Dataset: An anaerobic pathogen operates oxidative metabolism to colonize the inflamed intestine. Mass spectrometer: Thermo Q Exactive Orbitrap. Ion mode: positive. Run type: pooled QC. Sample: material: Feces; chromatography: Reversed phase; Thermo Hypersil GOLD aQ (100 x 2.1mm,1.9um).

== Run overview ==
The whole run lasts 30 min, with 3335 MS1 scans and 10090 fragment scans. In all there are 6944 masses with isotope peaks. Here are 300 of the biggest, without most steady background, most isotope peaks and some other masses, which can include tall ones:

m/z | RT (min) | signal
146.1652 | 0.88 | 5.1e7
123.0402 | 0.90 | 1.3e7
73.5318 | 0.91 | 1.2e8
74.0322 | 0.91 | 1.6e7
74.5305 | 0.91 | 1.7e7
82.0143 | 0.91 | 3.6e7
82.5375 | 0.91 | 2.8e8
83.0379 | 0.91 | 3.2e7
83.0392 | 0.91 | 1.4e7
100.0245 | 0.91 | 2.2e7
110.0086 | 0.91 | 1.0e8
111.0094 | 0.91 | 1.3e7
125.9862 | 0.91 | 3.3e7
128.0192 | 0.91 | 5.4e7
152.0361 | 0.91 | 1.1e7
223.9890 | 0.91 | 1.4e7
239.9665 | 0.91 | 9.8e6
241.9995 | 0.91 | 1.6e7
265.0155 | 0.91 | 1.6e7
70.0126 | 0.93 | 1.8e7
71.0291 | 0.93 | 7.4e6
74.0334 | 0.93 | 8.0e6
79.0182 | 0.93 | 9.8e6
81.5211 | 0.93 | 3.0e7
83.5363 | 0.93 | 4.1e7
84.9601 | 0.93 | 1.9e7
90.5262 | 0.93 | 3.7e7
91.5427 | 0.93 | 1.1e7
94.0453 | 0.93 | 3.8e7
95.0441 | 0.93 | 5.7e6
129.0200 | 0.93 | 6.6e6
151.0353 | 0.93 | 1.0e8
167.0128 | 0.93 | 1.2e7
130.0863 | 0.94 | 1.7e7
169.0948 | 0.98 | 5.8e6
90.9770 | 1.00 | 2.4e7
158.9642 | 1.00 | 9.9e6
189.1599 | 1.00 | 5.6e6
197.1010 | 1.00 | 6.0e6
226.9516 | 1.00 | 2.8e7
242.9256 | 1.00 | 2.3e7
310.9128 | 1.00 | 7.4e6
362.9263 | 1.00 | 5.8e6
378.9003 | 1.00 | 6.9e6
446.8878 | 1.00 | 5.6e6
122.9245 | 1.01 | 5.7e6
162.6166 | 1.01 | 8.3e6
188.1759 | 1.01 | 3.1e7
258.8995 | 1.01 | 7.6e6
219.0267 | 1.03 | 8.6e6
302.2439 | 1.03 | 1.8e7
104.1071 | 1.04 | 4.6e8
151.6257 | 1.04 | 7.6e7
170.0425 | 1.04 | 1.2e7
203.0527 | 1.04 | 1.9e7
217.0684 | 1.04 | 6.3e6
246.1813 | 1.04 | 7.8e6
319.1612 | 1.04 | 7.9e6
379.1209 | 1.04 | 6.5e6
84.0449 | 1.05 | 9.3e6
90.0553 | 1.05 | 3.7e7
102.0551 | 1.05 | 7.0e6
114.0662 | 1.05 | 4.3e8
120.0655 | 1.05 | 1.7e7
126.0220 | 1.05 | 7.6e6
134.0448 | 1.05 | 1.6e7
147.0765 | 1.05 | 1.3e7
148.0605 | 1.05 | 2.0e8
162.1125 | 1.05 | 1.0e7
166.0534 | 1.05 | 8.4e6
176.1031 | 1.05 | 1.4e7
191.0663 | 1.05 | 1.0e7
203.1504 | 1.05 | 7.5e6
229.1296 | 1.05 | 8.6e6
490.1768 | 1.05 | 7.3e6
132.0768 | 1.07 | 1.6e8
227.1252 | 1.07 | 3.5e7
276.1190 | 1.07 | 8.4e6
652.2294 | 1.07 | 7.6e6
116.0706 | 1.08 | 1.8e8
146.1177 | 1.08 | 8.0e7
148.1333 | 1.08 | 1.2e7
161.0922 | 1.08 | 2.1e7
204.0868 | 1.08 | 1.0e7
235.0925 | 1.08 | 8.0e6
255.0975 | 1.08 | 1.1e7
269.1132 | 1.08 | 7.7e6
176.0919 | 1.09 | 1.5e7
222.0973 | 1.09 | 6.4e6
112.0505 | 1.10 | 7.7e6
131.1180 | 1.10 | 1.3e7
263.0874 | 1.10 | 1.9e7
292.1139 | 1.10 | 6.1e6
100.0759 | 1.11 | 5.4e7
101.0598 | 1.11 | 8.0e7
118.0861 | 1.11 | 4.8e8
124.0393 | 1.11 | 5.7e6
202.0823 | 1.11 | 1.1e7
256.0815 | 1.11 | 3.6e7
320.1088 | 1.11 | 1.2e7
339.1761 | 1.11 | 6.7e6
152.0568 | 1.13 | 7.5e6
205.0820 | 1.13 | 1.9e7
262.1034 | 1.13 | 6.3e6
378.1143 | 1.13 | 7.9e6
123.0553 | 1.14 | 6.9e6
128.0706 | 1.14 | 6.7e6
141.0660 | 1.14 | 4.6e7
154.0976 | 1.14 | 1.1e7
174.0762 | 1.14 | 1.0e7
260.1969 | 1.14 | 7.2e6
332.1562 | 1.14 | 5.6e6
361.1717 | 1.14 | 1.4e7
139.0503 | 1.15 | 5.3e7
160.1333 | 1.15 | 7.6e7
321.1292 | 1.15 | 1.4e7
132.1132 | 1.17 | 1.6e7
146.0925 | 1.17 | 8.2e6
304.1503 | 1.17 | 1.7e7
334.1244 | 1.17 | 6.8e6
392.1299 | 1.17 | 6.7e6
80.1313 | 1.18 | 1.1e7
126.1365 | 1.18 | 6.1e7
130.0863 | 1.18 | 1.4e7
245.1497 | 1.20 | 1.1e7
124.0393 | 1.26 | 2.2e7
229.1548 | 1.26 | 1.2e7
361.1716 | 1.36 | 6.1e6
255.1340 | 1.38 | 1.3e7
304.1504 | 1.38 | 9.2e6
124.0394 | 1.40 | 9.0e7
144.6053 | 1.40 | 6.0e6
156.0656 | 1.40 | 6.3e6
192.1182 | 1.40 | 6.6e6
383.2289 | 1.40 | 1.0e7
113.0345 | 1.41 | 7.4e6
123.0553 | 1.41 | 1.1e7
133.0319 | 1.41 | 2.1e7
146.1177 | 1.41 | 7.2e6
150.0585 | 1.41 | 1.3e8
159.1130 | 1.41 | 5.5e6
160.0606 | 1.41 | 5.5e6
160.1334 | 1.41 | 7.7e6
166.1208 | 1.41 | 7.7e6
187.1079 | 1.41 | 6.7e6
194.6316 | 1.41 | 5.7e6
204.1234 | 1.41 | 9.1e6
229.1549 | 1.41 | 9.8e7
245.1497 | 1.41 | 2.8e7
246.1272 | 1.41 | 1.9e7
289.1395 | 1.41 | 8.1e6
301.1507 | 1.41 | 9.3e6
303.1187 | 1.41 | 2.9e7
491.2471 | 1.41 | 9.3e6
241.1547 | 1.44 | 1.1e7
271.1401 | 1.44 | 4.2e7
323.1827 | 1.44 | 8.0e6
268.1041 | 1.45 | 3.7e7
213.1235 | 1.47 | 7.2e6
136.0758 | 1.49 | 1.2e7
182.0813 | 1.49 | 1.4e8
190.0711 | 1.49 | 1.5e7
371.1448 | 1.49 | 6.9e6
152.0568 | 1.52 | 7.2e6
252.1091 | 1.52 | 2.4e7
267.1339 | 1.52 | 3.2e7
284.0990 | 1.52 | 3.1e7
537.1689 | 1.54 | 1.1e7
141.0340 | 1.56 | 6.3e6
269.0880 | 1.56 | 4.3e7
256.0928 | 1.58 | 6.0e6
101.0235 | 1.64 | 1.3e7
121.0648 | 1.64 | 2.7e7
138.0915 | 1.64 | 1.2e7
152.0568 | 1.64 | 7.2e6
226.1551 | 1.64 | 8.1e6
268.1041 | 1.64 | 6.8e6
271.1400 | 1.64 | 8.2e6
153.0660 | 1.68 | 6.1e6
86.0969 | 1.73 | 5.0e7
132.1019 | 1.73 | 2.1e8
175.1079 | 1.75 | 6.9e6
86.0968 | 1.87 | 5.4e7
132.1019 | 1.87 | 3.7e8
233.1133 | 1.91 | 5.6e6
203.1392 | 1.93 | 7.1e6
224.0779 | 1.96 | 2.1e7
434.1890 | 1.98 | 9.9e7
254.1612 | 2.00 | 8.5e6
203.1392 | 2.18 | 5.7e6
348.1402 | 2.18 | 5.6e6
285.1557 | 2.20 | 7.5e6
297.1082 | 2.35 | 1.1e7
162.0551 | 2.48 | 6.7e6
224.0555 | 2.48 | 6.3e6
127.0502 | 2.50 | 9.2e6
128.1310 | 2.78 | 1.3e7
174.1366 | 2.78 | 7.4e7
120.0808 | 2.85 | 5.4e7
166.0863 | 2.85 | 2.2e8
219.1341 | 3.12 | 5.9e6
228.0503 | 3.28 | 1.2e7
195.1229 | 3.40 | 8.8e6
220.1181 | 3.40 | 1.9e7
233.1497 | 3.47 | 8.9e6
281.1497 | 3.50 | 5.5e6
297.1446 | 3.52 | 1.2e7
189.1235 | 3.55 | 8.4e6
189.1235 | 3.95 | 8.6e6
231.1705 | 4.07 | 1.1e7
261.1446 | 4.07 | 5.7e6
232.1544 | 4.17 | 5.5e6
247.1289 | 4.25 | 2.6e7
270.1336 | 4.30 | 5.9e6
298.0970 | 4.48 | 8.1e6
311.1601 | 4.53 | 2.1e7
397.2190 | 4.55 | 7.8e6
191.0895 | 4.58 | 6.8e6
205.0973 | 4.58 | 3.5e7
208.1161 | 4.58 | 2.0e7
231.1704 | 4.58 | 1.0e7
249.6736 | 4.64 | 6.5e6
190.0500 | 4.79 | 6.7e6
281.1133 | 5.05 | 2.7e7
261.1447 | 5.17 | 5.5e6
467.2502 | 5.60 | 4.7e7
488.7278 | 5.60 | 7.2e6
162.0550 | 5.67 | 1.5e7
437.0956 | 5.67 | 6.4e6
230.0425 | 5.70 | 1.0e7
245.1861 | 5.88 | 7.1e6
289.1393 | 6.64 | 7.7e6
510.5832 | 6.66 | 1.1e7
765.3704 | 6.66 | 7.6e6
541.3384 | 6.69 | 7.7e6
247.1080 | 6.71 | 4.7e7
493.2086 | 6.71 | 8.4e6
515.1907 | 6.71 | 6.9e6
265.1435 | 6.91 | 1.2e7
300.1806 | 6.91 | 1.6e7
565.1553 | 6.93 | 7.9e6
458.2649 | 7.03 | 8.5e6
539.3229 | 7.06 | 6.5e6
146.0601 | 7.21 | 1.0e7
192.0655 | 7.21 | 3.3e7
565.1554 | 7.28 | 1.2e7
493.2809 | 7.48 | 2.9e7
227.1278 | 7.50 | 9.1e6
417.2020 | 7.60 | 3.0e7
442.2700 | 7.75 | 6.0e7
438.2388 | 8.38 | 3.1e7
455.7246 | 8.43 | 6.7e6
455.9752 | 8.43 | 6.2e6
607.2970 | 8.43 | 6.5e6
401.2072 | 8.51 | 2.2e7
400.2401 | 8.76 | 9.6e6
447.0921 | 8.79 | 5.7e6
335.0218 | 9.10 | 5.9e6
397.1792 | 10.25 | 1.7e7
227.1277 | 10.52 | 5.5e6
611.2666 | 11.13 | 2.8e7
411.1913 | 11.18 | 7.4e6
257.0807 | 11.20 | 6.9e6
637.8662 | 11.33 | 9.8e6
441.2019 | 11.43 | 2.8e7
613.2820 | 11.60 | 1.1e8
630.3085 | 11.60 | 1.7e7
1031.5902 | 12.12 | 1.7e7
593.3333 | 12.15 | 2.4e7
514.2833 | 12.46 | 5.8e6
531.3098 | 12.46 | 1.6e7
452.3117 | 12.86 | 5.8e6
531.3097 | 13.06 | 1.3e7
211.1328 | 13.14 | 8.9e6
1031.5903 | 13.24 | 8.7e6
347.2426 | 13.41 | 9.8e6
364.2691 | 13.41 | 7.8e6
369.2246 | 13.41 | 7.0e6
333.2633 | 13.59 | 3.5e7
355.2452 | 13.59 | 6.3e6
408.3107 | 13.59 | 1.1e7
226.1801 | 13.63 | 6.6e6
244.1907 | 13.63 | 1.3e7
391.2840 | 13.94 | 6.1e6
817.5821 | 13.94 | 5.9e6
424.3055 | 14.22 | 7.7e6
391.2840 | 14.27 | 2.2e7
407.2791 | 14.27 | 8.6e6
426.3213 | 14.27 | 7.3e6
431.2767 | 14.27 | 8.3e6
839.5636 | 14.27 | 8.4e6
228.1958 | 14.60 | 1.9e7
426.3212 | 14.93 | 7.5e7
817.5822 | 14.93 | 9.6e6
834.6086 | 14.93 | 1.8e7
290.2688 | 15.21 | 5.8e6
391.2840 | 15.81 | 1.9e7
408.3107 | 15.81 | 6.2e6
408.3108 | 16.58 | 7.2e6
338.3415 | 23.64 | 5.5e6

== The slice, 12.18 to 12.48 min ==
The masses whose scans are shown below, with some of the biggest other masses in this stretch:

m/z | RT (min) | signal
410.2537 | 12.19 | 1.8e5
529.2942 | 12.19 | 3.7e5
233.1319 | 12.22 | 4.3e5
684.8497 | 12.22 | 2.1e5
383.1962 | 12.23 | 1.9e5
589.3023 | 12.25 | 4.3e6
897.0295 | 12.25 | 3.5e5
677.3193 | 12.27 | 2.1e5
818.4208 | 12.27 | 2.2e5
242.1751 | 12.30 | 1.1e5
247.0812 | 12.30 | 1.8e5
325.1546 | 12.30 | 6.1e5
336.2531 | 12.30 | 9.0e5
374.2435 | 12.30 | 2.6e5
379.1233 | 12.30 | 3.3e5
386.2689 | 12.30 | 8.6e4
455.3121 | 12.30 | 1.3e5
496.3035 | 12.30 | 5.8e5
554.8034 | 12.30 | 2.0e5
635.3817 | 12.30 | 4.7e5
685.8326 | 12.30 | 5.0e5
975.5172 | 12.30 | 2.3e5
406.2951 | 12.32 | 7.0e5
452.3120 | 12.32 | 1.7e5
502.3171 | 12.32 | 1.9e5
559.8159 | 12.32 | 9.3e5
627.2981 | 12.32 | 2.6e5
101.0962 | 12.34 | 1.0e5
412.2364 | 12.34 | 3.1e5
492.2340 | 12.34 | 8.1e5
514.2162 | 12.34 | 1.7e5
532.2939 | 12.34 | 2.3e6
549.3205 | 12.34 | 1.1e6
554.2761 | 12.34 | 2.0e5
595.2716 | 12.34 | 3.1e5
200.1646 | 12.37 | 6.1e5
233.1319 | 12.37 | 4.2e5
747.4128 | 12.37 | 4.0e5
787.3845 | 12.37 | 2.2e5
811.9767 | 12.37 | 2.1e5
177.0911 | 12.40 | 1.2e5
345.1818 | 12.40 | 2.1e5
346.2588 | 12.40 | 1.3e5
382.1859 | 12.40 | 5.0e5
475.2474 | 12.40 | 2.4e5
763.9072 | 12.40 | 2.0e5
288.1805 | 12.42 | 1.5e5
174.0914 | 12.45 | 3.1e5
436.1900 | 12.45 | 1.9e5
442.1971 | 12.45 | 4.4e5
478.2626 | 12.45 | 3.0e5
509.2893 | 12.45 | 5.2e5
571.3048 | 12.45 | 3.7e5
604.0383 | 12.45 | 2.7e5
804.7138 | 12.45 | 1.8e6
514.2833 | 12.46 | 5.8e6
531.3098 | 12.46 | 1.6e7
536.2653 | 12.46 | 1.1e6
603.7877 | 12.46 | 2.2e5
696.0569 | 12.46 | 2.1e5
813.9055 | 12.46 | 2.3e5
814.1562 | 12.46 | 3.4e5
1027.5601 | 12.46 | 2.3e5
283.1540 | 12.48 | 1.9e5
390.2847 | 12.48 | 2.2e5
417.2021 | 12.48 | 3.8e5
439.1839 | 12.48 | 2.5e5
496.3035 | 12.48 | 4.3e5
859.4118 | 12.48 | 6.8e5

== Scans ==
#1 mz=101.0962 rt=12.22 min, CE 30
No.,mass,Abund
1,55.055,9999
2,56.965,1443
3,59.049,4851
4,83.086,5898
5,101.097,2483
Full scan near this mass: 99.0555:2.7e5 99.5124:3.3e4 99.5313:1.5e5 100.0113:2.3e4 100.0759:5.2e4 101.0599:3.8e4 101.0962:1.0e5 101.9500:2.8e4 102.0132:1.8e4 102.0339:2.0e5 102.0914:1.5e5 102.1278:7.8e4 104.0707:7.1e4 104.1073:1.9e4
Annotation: Neutral losses: H2O to 83.086, C3H6 to 59.049, C2H6O to 55.055. Likely formula C6H12O ([M+H]+, ion C6H13O+).

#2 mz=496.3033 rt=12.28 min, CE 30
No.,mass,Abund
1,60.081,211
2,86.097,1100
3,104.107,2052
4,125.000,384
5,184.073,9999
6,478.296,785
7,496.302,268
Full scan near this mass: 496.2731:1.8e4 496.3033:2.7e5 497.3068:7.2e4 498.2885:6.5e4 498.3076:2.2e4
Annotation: [M+H]+ of PC 15:0, C23H46NO8P.

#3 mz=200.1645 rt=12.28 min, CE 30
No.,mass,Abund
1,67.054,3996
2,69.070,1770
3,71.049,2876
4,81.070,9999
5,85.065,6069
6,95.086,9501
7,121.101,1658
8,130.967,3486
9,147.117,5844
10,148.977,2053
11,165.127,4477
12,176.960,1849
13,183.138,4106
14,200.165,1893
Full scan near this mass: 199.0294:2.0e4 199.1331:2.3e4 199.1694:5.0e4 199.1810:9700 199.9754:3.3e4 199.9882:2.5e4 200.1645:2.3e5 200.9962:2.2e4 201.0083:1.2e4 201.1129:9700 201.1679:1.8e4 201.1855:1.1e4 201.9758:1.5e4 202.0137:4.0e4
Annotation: Ion formula C11H22NO2+; adduct and structure open.

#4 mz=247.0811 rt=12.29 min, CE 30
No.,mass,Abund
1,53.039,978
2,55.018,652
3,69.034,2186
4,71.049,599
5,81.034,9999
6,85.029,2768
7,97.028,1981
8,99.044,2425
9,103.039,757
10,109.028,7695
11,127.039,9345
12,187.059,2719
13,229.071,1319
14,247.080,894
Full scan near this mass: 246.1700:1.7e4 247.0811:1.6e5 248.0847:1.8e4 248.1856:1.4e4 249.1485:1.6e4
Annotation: Ion formula C10H15O7+; adduct and structure open.

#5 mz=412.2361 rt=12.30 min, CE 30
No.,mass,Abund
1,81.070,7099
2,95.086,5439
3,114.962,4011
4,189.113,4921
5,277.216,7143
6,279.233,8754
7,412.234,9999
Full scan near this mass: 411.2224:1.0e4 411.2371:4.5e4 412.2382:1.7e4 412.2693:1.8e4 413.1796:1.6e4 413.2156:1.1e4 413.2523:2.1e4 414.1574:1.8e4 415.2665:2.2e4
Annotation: Best ion formula, uncertain: C18H38NO7S+. This scan alone may not settle the call. The spectrum may be mixed.

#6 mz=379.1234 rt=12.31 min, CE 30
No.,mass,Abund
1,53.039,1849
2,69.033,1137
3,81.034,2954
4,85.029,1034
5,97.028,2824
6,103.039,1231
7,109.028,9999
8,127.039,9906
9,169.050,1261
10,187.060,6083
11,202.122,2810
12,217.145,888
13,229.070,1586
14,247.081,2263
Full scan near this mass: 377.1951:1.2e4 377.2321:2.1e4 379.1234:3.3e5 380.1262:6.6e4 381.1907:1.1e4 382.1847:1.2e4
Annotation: Ion formula C15H23O11+; adduct and structure open.

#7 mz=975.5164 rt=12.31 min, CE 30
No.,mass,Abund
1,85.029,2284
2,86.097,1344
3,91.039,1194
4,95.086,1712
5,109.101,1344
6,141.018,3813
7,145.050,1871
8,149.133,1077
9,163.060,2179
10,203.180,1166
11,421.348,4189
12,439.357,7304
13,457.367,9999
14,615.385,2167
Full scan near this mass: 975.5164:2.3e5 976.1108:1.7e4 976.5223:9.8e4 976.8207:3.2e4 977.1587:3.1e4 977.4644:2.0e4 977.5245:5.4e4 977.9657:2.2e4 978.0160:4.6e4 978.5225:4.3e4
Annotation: Low-mass fragments fit 145.050 C6H9O4+, 141.018 C6H5O4+, 95.086 C7H11+, 86.097 C5H12N+, 85.029 C4H5O2+.

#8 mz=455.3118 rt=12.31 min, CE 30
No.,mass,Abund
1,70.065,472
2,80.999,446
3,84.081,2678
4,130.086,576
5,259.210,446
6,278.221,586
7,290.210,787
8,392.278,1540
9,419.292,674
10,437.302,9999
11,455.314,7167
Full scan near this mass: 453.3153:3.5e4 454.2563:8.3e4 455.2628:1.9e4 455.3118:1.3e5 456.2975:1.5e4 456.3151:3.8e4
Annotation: Likely formula C24H42N2O6 ([M+H]+, ion C24H43N2O6+).

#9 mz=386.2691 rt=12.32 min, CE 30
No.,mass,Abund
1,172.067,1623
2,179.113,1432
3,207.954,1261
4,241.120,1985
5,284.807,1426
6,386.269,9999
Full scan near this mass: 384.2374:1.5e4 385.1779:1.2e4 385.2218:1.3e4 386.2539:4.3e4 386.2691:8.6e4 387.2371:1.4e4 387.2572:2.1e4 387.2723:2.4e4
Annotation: Best ion formula, uncertain: C24H36NO3+.

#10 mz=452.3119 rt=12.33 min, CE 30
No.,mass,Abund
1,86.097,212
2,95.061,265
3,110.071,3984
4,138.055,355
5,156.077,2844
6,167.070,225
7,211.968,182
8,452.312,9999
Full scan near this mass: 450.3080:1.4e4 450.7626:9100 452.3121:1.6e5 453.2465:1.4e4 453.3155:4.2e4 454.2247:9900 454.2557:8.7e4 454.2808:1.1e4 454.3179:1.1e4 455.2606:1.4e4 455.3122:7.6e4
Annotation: Best ion formula, uncertain: C24H42N3O5+. The call may need more than this one scan.
Candidates for C24H41N3O5 [M+H]+, with the chance of each: 0.06 O=C(O)CCCCCCCCCCCCCCCCC(=O)NC(Cc1cnc[nH]1)C(=O)O (in silico); 0.04 O=C(CCCCCCCC1OC1CCCCCCCCO)NC(Cc1cnc[nH]1)C(=O)O (in silico); 0.90 not listed

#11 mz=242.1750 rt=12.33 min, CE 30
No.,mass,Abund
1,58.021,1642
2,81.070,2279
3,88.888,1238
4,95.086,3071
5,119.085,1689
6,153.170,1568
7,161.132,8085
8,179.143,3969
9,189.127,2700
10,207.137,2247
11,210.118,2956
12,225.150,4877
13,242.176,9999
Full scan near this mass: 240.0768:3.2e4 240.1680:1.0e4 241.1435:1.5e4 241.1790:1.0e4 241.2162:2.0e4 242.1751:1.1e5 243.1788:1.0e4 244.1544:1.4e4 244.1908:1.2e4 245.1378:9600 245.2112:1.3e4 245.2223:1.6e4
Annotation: Ion formula C13H24NO3+; adduct and structure open.

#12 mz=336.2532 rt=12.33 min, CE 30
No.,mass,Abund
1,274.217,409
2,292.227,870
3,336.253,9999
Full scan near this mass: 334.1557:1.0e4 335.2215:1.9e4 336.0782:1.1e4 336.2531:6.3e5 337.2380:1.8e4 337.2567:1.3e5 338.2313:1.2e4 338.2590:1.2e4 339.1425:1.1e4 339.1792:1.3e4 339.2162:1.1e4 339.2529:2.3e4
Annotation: Ion formula C20H34NO3+; adduct and structure open.

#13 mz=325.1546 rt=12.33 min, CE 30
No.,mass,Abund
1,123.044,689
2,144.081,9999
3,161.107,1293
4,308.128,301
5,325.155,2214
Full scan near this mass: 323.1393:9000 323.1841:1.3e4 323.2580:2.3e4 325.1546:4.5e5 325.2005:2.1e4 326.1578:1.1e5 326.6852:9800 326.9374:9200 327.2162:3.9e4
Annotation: Likely formula C19H20N2O3 ([M+H]+, ion C19H21N2O3+). Likely class: Indoles and derivatives.
Candidates for C19H20N2O3 [M+H]+, with the chance of each: 0.22 O=C(CCc1ccc(O)c(O)c1)NCCc1c[nH]c2ccccc12 (in silico); 0.78 not listed

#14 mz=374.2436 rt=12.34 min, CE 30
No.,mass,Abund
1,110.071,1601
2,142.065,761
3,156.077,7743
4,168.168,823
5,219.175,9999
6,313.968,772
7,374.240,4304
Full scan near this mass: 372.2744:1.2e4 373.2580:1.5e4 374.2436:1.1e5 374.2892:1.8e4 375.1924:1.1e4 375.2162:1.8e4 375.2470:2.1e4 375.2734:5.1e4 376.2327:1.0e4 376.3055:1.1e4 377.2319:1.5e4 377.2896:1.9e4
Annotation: Likely formula C21H31N3O3 ([M+H]+, ion C21H32N3O3+). Likely class: Carboxylic acids and derivatives.
Candidates for C21H31N3O3 [M+H]+, with the chance of each: 0.20 CC(C)(C)c1cc(CNC(Cc2cnc[nH]2)C(=O)O)cc(C(C)(C)C)c1O (in silico); 0.80 not listed

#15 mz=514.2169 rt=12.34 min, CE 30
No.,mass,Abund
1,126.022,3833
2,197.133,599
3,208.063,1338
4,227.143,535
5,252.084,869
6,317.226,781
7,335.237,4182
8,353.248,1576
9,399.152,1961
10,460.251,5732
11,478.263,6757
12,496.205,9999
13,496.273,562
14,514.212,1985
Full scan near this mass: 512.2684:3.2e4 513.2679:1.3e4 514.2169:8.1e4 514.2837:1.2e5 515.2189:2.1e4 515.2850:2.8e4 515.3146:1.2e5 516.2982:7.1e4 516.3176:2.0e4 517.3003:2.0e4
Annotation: Likely formula C24H33N3O8 ([M+Na]+, ion C24H33N3NaO8+). Likely class: Carboxylic acids and derivatives. Another ion of the same compound would help confirm this.

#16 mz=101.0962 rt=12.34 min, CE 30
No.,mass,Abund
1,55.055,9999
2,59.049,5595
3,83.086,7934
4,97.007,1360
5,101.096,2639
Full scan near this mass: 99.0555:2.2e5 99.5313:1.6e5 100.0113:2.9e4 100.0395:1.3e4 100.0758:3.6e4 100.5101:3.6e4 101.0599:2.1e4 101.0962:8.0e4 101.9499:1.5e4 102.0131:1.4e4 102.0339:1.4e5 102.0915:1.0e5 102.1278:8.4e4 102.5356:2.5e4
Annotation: Neutral losses: H2O to 83.086, C3H6 to 59.049, C2H6O to 55.055. Likely formula C6H12O ([M+H]+, ion C6H13O+).

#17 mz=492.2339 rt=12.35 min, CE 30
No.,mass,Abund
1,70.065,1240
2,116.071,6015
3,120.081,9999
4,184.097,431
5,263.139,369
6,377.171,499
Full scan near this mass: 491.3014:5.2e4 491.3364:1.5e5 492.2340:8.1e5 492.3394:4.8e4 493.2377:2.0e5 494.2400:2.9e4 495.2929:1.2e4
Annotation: Appears at about the same time as scan 15, and together they fit one molecule, C24H33N3O8, as [M+Na]+ there and [M+H]+ here. So this ion is probably C24H34N3O8+.

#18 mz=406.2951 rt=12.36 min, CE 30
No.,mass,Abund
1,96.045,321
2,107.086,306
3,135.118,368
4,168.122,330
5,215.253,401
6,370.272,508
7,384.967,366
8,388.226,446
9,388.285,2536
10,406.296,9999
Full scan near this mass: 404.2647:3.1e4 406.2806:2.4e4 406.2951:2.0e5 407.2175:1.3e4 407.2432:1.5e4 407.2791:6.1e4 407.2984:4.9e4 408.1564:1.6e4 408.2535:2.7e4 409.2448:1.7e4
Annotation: Ion formula C24H40NO4+; adduct and structure open.
Candidates for C24H39NO4 [M+H]+, with the chance of each: 0.12 CC(CCC(=O)O)C1CCC2C3NC(=O)CC4CC(O)CCC4(C)C3CCC12C; 0.05 CC(CCC(=O)O)C1CCC2C3C(=NO)CC4CC(O)CCC4(C)C3CCC12C; 0.05 CC(CCC(=O)O)C1CCC2C3CCC4CC(O)CCC4(C)C3CC(=O)NC12C; 0.78 not listed

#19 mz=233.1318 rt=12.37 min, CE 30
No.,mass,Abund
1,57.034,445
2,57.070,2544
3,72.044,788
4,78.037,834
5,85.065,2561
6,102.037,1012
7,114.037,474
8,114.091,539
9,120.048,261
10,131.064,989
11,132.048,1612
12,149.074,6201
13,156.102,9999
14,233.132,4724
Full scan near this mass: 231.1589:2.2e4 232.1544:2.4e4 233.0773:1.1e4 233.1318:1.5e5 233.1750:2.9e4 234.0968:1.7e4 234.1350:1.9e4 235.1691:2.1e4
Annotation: Likely formula C10H20N2O2S ([M+H]+, ion C10H21N2O2S+). Likely class: Carboxylic acids and derivatives.
Candidates for C10H20N2O2S [M+H]+, with the chance of each: 0.15 CCC(C)C(=O)NCCC(=O)NCCS (in silico); 0.85 not listed

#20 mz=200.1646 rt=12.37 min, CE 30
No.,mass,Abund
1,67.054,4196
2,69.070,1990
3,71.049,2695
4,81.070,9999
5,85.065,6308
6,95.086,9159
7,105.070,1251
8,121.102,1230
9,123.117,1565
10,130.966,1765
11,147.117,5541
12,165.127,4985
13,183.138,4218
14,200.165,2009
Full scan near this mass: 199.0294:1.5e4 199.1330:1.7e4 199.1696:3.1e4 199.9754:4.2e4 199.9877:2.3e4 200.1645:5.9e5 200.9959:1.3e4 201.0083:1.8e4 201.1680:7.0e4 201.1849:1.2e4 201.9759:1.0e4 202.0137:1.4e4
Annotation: Ion formula C11H22NO2+; adduct and structure open.

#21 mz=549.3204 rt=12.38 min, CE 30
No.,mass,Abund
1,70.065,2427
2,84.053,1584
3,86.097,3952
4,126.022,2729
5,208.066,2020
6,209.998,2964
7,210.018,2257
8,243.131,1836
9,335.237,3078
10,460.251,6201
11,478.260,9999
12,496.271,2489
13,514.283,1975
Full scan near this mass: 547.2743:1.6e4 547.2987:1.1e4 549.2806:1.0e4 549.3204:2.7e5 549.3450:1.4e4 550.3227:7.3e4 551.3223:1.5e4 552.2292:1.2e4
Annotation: Likely formula C26H45NO8S ([M+NH4]+, ion C26H49N2O8S+). Likely class: Steroids and steroid derivatives.
Candidates for C26H45NO8S [M+NH4]+, with the chance of each: 0.06 CC(CCC(=O)NCCS(=O)(=O)O)C1CCC2C3C(O)CC4C(O)C(O)CCC4(C)C3CC(O)C12C; 0.04 CC(CCC(=O)NCCS(=O)(=O)O)C1CCC2(O)C3C(O)CC4CC(O)CC(O)C4(C)C3CCC12C; 0.90 not listed

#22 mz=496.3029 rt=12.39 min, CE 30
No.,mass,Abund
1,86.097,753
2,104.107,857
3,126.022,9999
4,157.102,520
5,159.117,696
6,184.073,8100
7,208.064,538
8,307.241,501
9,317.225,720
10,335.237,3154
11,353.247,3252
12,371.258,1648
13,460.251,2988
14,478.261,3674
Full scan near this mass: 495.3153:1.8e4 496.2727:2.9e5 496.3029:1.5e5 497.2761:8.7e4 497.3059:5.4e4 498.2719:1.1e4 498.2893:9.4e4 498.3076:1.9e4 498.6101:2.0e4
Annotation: Likely formula C23H46NO8P ([M+H]+, ion C23H47NO8P+). The spectrum may be mixed.

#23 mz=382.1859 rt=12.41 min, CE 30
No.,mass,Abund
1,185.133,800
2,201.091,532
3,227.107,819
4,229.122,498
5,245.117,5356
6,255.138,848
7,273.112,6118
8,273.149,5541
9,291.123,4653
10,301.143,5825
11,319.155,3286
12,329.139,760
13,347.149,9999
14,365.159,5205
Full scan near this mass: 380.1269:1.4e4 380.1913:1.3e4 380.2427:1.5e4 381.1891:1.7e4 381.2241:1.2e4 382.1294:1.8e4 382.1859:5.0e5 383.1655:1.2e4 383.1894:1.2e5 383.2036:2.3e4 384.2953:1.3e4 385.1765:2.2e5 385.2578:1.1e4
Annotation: Likely formula C19H24O7 ([M+NH4]+, ion C19H28NO7+).

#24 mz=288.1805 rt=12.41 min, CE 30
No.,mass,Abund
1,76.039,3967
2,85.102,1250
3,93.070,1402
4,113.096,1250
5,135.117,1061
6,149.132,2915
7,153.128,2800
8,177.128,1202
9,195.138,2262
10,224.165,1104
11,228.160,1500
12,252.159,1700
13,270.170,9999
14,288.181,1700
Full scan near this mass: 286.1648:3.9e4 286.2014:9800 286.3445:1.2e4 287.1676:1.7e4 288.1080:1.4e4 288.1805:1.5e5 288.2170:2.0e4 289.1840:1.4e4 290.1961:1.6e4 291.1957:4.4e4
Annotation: Likely formula C14H25NO5 ([M+H]+, ion C14H26NO5+). Likely class: Carboxylic acids and derivatives.

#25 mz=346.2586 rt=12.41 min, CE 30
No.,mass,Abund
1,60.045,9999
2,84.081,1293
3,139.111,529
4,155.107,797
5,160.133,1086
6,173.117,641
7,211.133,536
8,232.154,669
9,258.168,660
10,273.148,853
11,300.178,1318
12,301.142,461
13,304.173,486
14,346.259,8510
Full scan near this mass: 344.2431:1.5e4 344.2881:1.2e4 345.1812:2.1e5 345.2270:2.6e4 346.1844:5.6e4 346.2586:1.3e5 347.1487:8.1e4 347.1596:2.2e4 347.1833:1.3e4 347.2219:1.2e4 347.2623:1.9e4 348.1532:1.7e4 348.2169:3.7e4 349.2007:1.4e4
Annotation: Low-mass fragments fit 160.133 C8H18NO2+, 155.107 C9H15O2+, 84.081 C5H10N+, 60.045 C2H6NO+. Ranked ion formulas (unconfirmed): C18H36NO5+, score 0.84.

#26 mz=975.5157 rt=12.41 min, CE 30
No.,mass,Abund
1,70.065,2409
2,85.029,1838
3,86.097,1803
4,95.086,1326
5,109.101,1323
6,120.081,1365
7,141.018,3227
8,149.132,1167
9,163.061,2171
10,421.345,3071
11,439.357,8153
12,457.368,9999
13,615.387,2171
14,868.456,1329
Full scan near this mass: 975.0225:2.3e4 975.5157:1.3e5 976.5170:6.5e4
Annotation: Low-mass fragments fit 163.061 C6H11O5+, 141.018 C6H5O4+, 86.097 C5H12N+, 85.029 C4H5O2+, 70.065 C4H8N+.

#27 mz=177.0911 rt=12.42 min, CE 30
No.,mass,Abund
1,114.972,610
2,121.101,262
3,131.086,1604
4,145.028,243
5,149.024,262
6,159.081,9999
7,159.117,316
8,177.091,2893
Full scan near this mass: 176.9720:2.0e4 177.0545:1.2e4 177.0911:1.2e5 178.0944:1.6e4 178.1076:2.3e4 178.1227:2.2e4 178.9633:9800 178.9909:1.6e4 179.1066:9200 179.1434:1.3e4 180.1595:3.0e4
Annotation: Ion formula C11H13O2+; adduct and structure open.

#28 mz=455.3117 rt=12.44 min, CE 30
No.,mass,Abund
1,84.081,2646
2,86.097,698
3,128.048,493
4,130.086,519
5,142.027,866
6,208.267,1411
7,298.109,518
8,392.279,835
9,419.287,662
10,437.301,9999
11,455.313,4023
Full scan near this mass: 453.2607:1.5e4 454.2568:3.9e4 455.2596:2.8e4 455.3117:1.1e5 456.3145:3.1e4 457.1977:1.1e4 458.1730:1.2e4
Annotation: Likely formula C24H42N2O6 ([M+H]+, ion C24H43N2O6+).

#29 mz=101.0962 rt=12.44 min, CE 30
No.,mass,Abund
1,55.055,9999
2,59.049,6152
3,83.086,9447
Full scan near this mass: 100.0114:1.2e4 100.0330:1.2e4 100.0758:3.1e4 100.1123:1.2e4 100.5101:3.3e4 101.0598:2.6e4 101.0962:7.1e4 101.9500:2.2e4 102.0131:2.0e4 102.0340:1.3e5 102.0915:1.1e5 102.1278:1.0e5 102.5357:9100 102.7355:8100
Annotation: Neutral losses: H2O to 83.086, C3H6 to 59.049, C2H6O to 55.055. Likely formula C6H12O ([M+H]+, ion C6H13O+).

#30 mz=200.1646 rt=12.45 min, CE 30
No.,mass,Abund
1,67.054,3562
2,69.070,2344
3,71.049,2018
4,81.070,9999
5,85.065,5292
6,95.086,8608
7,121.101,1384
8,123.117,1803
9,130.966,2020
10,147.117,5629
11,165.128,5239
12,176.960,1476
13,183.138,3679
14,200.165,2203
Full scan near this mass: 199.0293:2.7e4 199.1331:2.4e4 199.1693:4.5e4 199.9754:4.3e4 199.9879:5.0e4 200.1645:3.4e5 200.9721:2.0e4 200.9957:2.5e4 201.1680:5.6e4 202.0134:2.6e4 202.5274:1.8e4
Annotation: Ion formula C11H22NO2+; adduct and structure open.

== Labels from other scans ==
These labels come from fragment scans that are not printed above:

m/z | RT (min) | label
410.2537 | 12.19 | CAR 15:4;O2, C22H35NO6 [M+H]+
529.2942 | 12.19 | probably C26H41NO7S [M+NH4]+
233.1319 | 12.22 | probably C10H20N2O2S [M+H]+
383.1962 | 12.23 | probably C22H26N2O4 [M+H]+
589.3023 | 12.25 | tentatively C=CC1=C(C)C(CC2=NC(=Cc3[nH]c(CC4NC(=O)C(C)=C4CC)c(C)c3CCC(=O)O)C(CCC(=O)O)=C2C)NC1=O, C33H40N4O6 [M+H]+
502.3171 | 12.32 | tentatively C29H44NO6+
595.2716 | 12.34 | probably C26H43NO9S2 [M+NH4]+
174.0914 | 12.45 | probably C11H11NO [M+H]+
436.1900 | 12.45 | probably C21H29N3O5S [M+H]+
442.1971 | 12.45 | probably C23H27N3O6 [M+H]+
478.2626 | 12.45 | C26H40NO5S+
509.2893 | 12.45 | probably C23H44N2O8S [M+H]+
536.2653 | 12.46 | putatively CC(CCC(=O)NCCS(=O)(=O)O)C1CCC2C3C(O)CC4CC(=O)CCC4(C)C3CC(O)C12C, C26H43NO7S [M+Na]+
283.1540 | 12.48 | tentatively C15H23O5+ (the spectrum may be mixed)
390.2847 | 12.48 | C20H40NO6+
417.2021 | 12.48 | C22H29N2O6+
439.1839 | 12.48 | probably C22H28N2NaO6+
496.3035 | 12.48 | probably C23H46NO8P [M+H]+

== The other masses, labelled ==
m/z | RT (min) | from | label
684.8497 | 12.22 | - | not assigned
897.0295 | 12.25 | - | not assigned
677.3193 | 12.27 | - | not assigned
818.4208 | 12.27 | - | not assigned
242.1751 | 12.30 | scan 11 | C13H24NO3+
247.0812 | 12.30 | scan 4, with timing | C10H15O7+, probably an in-source fragment of the molecule that gives 379.1233 (C15H23O11+)
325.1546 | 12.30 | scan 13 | probably C19H20N2O3 [M+H]+
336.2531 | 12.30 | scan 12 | C20H34NO3+
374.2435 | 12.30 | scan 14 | probably C21H31N3O3 [M+H]+
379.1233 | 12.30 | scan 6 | C15H23O11+
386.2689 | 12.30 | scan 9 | tentatively C24H36NO3+
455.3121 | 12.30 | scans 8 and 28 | probably C24H42N2O6 [M+H]+
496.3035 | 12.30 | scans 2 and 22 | PC 15:0, C23H46NO8P [M+H]+
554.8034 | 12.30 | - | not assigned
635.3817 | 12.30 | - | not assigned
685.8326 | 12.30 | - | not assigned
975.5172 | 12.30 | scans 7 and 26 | not assigned
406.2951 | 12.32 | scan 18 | C24H40NO4+
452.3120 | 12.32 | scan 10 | tentatively C24H42N3O5+
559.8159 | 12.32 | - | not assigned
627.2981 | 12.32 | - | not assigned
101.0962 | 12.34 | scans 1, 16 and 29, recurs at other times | probably C6H12O [M+H]+ (perhaps background, or a peak's tail)
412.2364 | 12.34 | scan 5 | tentatively C18H38NO7S+ (the spectrum may be mixed)
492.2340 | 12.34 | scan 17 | probably C24H33N3O8 [M+H]+
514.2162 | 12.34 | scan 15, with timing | probably [M+Na]+ of the molecule that gives 492.2340 (C24H33N3O8)
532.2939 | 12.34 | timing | probably [M+H]+ of the molecule that gives 549.3205 (C26H45NO8S)
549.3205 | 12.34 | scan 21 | probably C26H45NO8S [M+NH4]+
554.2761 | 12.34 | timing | probably [M+Na]+ of the molecule that gives 549.3205 (C26H45NO8S)
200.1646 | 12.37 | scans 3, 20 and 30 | C11H22NO2+
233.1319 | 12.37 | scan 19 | probably C10H20N2O2S [M+H]+
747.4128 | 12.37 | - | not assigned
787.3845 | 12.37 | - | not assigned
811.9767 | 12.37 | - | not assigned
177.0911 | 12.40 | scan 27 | C11H13O2+
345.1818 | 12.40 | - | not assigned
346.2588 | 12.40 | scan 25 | not assigned
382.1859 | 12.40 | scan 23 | probably C19H24O7 [M+NH4]+
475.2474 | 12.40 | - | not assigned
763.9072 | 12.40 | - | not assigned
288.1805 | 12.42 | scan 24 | probably C14H25NO5 [M+H]+
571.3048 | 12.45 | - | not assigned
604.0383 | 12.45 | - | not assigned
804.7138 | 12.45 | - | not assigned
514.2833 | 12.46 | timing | probably [M+H]+ of the molecule that gives 536.2653 (C26H43NO7S)
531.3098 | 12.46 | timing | probably [M+NH4]+ of the molecule that gives 536.2653 (C26H43NO7S)
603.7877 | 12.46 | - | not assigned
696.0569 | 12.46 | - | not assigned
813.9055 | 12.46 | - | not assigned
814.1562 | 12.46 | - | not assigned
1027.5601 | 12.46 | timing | probably [2M+H]+ of the molecule that gives 536.2653 (C26H43NO7S)
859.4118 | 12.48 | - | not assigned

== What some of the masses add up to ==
- At 12.34 min, 3 masses probably come from one molecule, C26H45NO8S: 549.3205 [M+NH4]+, 532.2939 [M+H]+ and 554.2761 [M+Na]+.
- At 12.34 min, 2 masses probably come from one molecule, C24H33N3O8: 492.2340 [M+H]+ and 514.2162 [M+Na]+.
- At 12.46 min, 4 masses probably come from one molecule, putatively CC(CCC(=O)NCCS(=O)(=O)O)C1CCC2C3C(O)CC4CC(=O)CCC4(C)C3CC(O)C12C (C26H43NO7S): 536.2653 [M+Na]+, 514.2833 [M+H]+, 531.3098 [M+NH4]+ and 1027.5601 [2M+H]+.